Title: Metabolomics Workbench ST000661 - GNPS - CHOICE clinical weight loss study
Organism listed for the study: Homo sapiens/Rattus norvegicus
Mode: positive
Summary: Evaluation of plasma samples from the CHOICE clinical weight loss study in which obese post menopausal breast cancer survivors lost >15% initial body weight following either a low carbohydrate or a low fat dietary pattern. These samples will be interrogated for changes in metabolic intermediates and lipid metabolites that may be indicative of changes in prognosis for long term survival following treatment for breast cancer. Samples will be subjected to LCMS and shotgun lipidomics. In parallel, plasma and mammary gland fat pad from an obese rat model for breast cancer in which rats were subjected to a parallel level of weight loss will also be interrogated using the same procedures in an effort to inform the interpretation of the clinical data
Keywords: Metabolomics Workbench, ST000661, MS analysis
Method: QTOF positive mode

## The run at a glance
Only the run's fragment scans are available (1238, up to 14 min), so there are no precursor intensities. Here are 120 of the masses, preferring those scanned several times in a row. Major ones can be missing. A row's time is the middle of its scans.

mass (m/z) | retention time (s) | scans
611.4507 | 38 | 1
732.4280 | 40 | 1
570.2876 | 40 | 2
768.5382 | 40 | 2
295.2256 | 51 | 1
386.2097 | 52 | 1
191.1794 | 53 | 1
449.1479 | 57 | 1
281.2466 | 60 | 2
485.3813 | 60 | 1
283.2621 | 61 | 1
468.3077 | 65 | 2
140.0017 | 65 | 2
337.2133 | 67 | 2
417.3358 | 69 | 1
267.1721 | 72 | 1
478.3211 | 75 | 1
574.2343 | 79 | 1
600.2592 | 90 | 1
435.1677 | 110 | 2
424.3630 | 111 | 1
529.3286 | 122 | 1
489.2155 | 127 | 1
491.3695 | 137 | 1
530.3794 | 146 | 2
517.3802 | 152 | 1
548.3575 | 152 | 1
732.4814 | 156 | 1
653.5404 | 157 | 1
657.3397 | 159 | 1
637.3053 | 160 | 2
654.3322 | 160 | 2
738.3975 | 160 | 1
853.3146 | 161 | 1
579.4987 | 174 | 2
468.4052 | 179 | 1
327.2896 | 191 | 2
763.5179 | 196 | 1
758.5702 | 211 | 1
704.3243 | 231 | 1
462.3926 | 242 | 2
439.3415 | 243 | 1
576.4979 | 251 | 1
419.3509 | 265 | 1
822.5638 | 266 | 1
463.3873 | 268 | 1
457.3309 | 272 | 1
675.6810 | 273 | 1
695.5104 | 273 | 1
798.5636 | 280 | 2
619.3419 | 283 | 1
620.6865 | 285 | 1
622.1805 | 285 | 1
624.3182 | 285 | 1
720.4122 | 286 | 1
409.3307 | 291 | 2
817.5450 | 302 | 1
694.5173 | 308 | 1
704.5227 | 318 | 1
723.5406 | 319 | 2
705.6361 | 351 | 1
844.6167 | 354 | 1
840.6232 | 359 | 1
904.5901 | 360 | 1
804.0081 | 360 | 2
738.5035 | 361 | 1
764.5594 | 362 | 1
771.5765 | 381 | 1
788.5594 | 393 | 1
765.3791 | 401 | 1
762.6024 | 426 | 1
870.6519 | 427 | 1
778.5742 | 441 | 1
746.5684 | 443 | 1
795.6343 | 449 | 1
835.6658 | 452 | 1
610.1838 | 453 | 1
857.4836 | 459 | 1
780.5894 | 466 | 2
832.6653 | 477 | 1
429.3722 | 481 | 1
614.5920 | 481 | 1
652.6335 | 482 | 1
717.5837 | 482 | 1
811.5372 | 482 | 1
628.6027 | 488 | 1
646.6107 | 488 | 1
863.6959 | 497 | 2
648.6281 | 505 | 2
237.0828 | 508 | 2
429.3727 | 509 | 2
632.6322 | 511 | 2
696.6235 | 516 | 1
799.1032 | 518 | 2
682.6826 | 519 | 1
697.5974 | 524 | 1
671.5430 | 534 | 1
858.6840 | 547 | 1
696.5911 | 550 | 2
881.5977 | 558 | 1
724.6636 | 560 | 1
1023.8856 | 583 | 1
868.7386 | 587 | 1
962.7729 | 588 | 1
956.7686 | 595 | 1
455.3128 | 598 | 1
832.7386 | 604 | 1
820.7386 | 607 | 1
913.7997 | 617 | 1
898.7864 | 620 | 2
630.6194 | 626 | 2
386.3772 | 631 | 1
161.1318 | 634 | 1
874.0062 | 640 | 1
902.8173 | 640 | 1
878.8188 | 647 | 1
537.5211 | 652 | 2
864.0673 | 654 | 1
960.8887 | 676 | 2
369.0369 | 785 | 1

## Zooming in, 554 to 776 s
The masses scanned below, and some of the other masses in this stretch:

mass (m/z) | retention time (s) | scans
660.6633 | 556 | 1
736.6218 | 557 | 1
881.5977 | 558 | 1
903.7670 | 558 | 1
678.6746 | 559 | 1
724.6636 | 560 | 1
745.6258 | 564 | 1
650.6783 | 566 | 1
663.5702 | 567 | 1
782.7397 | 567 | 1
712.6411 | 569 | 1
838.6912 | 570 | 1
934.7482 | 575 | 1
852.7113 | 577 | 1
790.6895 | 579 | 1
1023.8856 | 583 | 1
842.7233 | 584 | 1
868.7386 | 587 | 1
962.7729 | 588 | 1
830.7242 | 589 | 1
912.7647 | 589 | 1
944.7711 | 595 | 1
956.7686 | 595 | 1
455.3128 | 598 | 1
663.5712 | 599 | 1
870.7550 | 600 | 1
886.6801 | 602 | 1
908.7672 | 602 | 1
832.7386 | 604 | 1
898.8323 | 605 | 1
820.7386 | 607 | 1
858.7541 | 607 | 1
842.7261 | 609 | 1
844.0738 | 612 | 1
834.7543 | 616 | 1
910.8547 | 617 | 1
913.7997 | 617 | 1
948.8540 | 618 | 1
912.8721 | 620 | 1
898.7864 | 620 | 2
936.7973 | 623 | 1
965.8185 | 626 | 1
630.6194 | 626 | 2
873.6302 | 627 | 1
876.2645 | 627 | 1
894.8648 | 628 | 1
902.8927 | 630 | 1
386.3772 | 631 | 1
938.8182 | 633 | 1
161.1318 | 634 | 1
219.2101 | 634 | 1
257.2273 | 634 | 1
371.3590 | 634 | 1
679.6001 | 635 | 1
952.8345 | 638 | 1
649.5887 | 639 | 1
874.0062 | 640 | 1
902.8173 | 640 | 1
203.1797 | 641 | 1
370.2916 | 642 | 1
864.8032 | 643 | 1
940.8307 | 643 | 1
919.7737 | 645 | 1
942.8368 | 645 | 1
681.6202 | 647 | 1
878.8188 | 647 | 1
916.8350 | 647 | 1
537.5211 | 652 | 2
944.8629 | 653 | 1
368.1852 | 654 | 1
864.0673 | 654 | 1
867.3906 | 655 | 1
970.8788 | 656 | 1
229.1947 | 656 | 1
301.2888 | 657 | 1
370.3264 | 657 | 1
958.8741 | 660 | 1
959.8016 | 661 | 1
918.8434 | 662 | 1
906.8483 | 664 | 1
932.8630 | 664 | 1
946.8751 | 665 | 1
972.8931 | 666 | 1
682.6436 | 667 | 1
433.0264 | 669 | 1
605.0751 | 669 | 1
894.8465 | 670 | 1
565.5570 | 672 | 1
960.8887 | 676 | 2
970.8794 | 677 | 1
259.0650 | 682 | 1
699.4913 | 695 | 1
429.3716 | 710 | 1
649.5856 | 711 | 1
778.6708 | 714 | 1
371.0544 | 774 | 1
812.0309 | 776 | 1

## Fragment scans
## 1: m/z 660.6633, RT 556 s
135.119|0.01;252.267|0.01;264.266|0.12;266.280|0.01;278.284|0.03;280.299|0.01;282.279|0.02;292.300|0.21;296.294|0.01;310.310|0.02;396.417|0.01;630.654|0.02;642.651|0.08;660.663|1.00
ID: Likely formula C44H87NO3 ([M+H-H2O]+, ion C44H86NO2+). Likely class: Sphingolipids.
Peak formulas, by exact mass:
- 278.284 C19H36N+
- 280.299 C19H38N+
- 282.279 C18H36NO+
- 292.300 C20H38N+
- 296.294 C19H38NO+
- 310.310 C20H40NO+
- 630.654 C43H84NO+ loss of CH2O
- 660.663 C44H86NO2+ precursor

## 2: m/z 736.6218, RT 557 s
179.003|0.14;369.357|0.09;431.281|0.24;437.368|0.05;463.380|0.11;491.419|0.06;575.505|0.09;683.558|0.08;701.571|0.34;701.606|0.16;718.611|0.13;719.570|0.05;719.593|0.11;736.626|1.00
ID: Mass differences fit NH3 to 719.593, H2O to 718.611.

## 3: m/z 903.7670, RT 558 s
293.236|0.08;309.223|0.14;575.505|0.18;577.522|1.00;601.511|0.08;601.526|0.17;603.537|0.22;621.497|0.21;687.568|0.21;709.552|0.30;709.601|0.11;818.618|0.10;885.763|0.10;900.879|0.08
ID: Best ion formula, uncertain: C56H103O8+. Another ion of the same compound would help confirm this.
Peak formulas, by exact mass:
- 575.505 C37H67O4+
- 577.522 C37H69O4+
- 603.537 C39H71O4+
- 709.601 C43H81O7+ loss of C13H22O

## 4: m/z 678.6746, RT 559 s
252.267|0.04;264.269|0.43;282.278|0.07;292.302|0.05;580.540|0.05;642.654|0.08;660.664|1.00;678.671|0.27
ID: Comes out with scan 1, and the two masses fit one molecule, C44H87NO3, as [M+H-H2O]+ there and [M+H]+ here. The fragments point to ceramide: Cer 18:1;O2/26:0, C44H87NO3, [M+H]+. Double-bond positions are not determined.
Peak formulas, by exact mass:
- 264.269 C18H34N+
- 642.654 C44H84NO+ loss of 2 H2O
- 660.664 C44H86NO2+ loss of H2O
- 678.671 C44H88NO3+ precursor

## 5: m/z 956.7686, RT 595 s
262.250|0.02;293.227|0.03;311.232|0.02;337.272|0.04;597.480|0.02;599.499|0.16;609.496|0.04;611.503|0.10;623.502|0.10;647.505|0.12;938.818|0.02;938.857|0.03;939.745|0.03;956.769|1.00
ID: The ion is C62H102NO6+. Likely class: Glycerolipids.
Peak formulas, by exact mass:
- 293.227 C22H29+
- 609.496 C36H67NO6+•
- 611.503 C40H67O4+
- 623.502 C41H67O4+
- 647.505 C43H67O4+
- 939.745 C62H99O6+ loss of NH3
- 956.769 C62H102NO6+ precursor

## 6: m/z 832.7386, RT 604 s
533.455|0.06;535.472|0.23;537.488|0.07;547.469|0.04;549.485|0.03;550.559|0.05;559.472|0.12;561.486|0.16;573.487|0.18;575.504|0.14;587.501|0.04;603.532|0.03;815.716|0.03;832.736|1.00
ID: The ion is C52H98NO6+. Likely class: Glycerolipids.
Peak formulas, by exact mass:
- 533.455 C34H61O4+
- 535.472 C34H63O4+
- 537.488 C34H65O4+
- 549.485 C35H65O4+
- 550.559 C36H72NO2+
- 559.472 C36H63O4+
- 561.486 C36H65O4+
- 573.487 C37H65O4+
- 575.504 C37H67O4+
- 815.716 C52H95O6+ loss of NH3
- 832.736 C52H98NO6+ precursor

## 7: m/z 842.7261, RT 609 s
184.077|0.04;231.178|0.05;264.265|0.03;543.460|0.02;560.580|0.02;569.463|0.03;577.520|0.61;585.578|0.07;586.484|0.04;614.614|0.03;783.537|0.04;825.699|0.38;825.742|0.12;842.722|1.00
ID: Best ion formula, uncertain: C51H97NNaO6+. Another ion of the same compound would help confirm this.
Peak formulas, by exact mass:
- 264.265 C16H35NNa+
- 825.699 C51H94NaO6+ loss of NH3
- 842.722 C51H97NNaO6+ precursor

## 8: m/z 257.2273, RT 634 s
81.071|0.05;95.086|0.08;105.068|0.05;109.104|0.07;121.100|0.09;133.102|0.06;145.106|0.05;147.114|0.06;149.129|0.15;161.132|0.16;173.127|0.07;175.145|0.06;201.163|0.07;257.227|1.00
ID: Best ion formula, uncertain: C19H29+. This scan alone may not settle the call.

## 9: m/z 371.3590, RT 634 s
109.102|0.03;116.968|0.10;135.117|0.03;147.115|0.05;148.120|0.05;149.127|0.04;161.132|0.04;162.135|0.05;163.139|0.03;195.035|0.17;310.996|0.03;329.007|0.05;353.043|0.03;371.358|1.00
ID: By mass alone: 161.132 C12H17+, 135.117 C10H15+.

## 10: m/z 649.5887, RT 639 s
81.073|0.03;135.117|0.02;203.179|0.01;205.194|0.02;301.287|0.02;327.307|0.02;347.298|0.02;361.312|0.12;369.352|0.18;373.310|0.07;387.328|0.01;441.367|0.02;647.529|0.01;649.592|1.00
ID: Tentatively the lipid CE 18:2 (C45H76O2, [M+H]+).
Peak formulas, by exact mass:
- 135.117 C10H15+
- 203.179 C15H23+
- 327.307 C24H39+
- 361.312 C24H41O2+
- 369.352 C27H45+
- 373.310 C25H41O2+
- 387.328 C26H43O2+
- 649.592 C45H77O2+ precursor

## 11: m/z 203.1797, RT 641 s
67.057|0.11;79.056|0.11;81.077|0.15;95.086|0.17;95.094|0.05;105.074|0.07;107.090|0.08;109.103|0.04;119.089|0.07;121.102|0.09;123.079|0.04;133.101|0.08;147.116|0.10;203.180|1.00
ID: The ion is C15H23+.

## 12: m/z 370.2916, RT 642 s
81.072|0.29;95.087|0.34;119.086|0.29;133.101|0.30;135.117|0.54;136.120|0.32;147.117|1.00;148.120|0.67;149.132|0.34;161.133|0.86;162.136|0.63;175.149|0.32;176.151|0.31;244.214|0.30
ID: By mass alone: 161.133 C12H17+, 149.132 C11H17+, 147.117 C11H15+, 135.117 C10H15+, 133.101 C10H13+, 119.086 C9H11+.

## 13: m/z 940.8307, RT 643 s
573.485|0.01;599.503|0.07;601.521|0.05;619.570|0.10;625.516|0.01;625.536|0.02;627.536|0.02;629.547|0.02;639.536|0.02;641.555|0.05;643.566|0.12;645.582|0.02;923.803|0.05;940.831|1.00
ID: The ion is C60H110NO6+. Likely class: Glycerolipids.
Peak formulas, by exact mass:
- 573.485 C37H65O4+
- 599.503 C39H67O4+
- 601.521 C39H69O4+
- 627.536 C41H71O4+
- 639.536 C42H71O4+
- 643.566 C42H75O4+
- 645.582 C42H77O4+
- 923.803 C60H107O6+ loss of NH3
- 940.831 C60H110NO6+ precursor

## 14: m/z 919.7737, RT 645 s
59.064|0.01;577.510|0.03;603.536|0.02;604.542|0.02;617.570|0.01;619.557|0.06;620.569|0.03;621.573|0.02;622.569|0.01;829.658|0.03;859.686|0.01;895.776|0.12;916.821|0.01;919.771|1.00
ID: Best ion formula, uncertain: C58H104NaO6+.
Peak formulas, by exact mass:
- 617.570 C37H77O6+
- 919.771 C58H104NaO6+ precursor

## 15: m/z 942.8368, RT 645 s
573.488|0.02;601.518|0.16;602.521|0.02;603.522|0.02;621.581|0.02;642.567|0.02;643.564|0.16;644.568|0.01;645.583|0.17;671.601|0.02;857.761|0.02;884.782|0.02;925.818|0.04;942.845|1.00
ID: Best ion formula, uncertain: C60H110NO6+.

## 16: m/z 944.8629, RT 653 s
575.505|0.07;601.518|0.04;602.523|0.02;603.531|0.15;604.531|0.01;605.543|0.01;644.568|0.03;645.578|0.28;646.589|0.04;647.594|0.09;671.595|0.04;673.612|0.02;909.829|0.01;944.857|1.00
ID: Lipid: TG 57:3 (C60H110O6, [M+NH4]+).
Peak formulas, by exact mass:
- 575.505 C37H67O4+
- 601.518 C39H69O4+
- 604.531 C38H70NO4+
- 646.589 C42H78O4+•
- 671.595 C44H79O4+
- 673.612 C44H81O4+
- 909.829 C60H109O5+ loss of H2O + NH3
- 944.857 C60H114NO6+ precursor

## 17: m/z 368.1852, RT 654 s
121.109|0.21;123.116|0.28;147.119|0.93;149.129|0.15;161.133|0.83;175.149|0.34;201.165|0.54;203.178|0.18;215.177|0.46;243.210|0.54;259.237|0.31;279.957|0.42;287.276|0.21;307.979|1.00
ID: Best ion formula, uncertain: C22H26NO4+. This scan alone may not settle the call. Much of the strong signal is not assigned to this ion.

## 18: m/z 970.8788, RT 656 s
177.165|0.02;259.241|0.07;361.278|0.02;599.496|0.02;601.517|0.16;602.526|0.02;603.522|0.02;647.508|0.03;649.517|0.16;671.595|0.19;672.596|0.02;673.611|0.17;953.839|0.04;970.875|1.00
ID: The ion is C62H116NO6+. Likely class: Glycerolipids.
Peak formulas, by exact mass:
- 259.241 C19H31+
- 601.517 C39H69O4+
- 671.595 C44H79O4+
- 673.611 C44H81O4+
- 970.875 C62H116NO6+ precursor

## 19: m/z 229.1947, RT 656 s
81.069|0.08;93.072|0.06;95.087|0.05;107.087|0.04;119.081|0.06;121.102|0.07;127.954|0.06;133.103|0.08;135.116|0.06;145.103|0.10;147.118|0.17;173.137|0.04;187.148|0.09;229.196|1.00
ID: The ion is C17H25+. This scan alone may not settle the call.

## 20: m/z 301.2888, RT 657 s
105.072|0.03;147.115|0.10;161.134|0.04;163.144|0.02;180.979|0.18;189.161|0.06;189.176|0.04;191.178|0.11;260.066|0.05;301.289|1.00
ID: Best ion formula, uncertain: C22H37+. This scan alone may not settle the call.

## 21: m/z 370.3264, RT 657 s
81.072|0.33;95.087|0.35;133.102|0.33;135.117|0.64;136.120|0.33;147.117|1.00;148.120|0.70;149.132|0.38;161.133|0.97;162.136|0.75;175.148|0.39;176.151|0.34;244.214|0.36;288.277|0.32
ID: By mass alone: 161.133 C12H17+, 149.132 C11H17+, 147.117 C11H15+, 135.117 C10H15+, 133.102 C10H13+.

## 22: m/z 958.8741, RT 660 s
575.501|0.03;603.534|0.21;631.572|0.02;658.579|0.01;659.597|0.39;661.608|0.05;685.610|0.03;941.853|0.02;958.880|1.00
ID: Best ion formula, uncertain: C61H116NO6+.
Peak formulas, by exact mass:
- 575.501 C37H67O4+
- 603.534 C39H71O4+
- 659.597 C43H79O4+
- 685.610 C45H81O4+
- 941.853 C61H113O6+ loss of NH3
- 958.880 C61H116NO6+ precursor

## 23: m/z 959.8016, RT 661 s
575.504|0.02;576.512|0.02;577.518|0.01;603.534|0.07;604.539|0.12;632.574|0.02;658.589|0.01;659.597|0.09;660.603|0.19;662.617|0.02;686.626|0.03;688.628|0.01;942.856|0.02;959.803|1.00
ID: Best ion formula, uncertain: C61H108NaO6+.

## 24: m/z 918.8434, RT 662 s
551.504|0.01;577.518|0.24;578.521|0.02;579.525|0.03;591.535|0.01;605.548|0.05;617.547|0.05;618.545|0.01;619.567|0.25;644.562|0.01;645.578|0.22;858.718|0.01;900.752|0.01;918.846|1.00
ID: Lipid: TG 55:2 (C58H108O6, [M+NH4]+). Only the total of carbons and double bonds is known.
Peak formulas, by exact mass:
- 551.504 C35H67O4+
- 577.518 C37H69O4+
- 591.535 C38H71O4+
- 605.548 C39H73O4+
- 618.545 C39H72NO4+
- 619.567 C40H75O4+
- 918.846 C58H112NO6+ precursor

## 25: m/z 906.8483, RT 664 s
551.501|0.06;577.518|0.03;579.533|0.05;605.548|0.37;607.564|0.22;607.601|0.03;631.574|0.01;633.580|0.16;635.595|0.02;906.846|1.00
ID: [M+NH4]+ of TG 54:1, C57H108O6 (rule-based lipid annotation). Sum composition; the individual chains are not resolved.
Peak formulas, by exact mass:
- 551.501 C35H67O4+
- 577.518 C37H69O4+
- 579.533 C37H71O4+
- 605.548 C39H73O4+
- 607.564 C39H75O4+
- 607.601 C40H79O3+
- 633.580 C41H77O4+
- 635.595 C41H79O4+
- 906.846 C57H112NO6+ precursor

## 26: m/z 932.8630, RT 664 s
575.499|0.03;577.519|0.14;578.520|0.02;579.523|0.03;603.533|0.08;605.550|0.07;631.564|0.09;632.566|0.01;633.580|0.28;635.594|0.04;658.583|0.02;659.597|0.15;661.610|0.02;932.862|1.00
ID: Lipid: TG 56:2 (C59H110O6, [M+NH4]+).
Peak formulas, by exact mass:
- 577.519 C37H69O4+
- 603.533 C39H71O4+
- 605.550 C39H73O4+
- 631.564 C41H75O4+
- 633.580 C41H77O4+
- 659.597 C43H79O4+
- 932.862 C59H114NO6+ precursor

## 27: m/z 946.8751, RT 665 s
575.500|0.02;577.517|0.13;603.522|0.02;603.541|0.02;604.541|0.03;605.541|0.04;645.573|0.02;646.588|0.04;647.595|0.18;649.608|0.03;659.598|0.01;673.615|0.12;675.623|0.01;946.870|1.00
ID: [M+NH4]+ of TG 57:2, C60H112O6 (rule-based lipid annotation). Only the total of carbons and double bonds is known.
Peak formulas, by exact mass:
- 577.517 C37H69O4+
- 604.541 C39H72O4+•
- 605.541 C38H71NO4+•
- 646.588 C42H78O4+•
- 647.595 C42H79O4+
- 659.598 C43H79O4+
- 673.615 C44H81O4+
- 946.870 C60H116NO6+ precursor

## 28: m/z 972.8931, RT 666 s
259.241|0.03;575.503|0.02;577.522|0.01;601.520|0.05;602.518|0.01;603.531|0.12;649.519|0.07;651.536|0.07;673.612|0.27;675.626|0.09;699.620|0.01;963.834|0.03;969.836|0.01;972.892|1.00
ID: [M+NH4]+ of TG 59:3, C62H114O6 (rule-based lipid annotation). Sum composition; the individual chains are not resolved.
Peak formulas, by exact mass:
- 259.241 C19H31+
- 575.503 C37H67O4+
- 577.522 C37H69O4+
- 601.520 C39H69O4+
- 602.518 C38H68NO4+
- 673.612 C44H81O4+
- 675.626 C44H83O4+
- 972.892 C62H118NO6+ precursor

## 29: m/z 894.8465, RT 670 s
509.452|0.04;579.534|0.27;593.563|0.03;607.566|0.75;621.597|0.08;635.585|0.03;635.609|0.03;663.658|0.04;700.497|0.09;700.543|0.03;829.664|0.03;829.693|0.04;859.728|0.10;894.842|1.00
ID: Level 3: TG 53:0 | C56H108O6 | [M+NH4]+.
Peak formulas, by exact mass:
- 579.534 C37H71O4+
- 607.566 C39H75O4+
- 894.842 C56H112NO6+ precursor

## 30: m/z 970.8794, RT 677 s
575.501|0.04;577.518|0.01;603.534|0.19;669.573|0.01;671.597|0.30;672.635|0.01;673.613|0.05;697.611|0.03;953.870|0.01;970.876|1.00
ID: triacylglycerol; TG 59:4; C62H112O6; [M+NH4]+.
Peak formulas, by exact mass:
- 575.501 C37H67O4+
- 603.534 C39H71O4+
- 671.597 C44H79O4+
- 673.613 C44H81O4+
- 697.611 C46H81O4+
- 970.876 C62H116NO6+ precursor

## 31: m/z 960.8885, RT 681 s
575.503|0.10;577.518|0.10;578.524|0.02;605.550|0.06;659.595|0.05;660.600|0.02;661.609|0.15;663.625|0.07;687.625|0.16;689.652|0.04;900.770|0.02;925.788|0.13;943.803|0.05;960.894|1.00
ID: Best ion formula, uncertain: C61H116NO6+. What was isolated is the M+2 isotope of that ion.

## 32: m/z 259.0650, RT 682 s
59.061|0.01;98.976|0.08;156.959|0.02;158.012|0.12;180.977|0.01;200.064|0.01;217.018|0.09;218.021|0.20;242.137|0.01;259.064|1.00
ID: Likely iron adduct ion: FeC13H17NO+.

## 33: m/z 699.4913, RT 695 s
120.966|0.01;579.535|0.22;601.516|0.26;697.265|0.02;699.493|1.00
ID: Likely formula C37H73O8P ([M+Na]+, ion C37H73NaO8P+). Likely class: Glycerophospholipids.
Peak formulas, by exact mass:
- 579.535 C35H72NaO4+ loss of C2HO4P
- 601.516 C37H70NaO4+ loss of H3PO4
- 699.493 C37H73NaO8P+ precursor

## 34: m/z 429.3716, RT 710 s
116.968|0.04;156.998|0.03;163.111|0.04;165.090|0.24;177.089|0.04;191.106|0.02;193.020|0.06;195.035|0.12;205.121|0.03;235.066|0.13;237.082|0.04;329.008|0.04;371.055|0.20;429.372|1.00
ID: Not annotated.

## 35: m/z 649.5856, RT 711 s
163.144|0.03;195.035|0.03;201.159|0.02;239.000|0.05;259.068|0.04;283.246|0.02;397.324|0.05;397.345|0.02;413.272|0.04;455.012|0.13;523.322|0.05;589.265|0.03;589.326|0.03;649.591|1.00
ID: By mass alone: 163.144 C7H19N2O2+.

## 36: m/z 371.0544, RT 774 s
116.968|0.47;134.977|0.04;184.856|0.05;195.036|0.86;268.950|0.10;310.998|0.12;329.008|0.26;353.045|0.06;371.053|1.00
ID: Likely metal adduct ion.

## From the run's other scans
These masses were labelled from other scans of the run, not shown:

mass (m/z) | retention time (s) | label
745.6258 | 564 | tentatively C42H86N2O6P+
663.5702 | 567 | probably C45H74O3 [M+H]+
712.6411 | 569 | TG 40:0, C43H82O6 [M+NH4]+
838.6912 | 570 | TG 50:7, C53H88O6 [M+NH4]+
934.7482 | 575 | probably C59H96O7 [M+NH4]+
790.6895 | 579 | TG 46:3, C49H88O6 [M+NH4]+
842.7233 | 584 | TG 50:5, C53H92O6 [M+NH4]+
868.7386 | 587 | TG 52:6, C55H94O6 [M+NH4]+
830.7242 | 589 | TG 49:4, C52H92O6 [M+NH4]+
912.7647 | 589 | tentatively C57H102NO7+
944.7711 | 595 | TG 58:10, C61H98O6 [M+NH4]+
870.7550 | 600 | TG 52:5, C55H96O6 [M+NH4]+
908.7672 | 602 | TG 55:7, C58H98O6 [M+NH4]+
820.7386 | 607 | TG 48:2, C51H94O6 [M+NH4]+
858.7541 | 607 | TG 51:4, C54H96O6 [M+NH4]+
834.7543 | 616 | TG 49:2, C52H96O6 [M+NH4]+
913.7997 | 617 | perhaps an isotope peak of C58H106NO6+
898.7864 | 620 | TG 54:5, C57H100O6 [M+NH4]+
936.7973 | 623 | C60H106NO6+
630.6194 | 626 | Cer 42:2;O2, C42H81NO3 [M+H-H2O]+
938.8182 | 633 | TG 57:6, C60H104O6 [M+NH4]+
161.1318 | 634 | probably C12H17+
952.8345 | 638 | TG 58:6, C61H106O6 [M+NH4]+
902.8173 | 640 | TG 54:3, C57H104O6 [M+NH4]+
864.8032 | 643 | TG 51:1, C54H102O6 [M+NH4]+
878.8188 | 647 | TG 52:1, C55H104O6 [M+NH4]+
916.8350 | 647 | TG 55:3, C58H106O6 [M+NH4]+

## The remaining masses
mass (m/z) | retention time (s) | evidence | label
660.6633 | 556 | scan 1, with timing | probably [M+H-H2O]+ of the molecule that gives 678.6746 (Cer 18:1;O2/26:0)
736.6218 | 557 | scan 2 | unassigned
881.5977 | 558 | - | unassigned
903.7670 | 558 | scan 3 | tentatively C56H103O8+
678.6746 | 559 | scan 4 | Cer 18:1;O2/26:0, C44H87NO3 [M+H]+
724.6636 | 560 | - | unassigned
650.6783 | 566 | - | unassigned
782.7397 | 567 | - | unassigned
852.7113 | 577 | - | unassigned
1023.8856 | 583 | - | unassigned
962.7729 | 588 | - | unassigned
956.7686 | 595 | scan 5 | C62H102NO6+
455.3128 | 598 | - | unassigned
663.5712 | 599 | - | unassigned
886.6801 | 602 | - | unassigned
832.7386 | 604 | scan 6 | C52H98NO6+
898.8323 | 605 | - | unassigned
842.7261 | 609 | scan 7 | tentatively C51H97NNaO6+
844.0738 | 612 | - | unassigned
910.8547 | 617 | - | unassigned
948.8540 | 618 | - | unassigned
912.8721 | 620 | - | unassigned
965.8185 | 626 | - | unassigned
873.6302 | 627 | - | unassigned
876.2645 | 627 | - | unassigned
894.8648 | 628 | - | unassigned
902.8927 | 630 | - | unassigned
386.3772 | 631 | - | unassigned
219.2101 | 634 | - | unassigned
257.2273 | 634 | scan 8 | tentatively C19H29+
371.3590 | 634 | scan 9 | unassigned
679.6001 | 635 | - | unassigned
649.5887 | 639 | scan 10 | tentatively CE 18:2, C45H76O2 [M+H]+
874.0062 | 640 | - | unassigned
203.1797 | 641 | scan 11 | probably C15H23+
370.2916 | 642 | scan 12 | unassigned
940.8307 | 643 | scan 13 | C60H110NO6+
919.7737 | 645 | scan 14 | tentatively C58H104NaO6+
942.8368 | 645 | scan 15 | perhaps an isotope peak of C60H110NO6+
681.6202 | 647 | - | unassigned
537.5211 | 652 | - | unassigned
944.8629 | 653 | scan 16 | TG 57:3, C60H110O6 [M+NH4]+
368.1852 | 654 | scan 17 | tentatively C22H26NO4+ (the spectrum may be mixed)
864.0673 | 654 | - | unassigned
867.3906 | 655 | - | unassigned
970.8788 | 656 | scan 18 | C62H116NO6+
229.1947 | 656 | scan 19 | probably C17H25+
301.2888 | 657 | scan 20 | tentatively C22H37+
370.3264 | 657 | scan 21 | unassigned
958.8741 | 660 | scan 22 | tentatively C61H116NO6+
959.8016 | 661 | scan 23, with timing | tentatively C61H108NaO6+, though it may just be [M+2Na-H]+ of the molecule that gives 932.8630 (TG 56:2)
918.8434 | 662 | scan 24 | TG 55:2, C58H108O6 [M+NH4]+
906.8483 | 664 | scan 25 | TG 54:1, C57H108O6 [M+NH4]+
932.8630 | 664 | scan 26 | TG 56:2, C59H110O6 [M+NH4]+
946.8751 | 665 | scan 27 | TG 57:2, C60H112O6 [M+NH4]+
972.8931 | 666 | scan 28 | TG 59:3, C62H114O6 [M+NH4]+
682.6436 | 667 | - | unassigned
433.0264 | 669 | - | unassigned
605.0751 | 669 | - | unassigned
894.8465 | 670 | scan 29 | TG 53:0, C56H108O6 [M+NH4]+
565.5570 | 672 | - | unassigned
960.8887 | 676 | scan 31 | perhaps an isotope peak of C61H116NO6+
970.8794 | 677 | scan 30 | TG 59:4, C62H112O6 [M+NH4]+
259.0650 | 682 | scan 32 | probably an iron adduct ion
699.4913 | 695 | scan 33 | probably C37H73O8P [M+Na]+
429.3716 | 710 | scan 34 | unassigned
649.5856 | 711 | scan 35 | unassigned
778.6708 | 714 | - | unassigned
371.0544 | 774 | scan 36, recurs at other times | probably a metal adduct ion (perhaps background, or a peak's tail)
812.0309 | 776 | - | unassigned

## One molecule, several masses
- At 559 s, 2 masses probably come from one molecule, Cer 18:1;O2/26:0 (C44H87NO3): 678.6746 [M+H]+ and 660.6633 [M+H-H2O]+.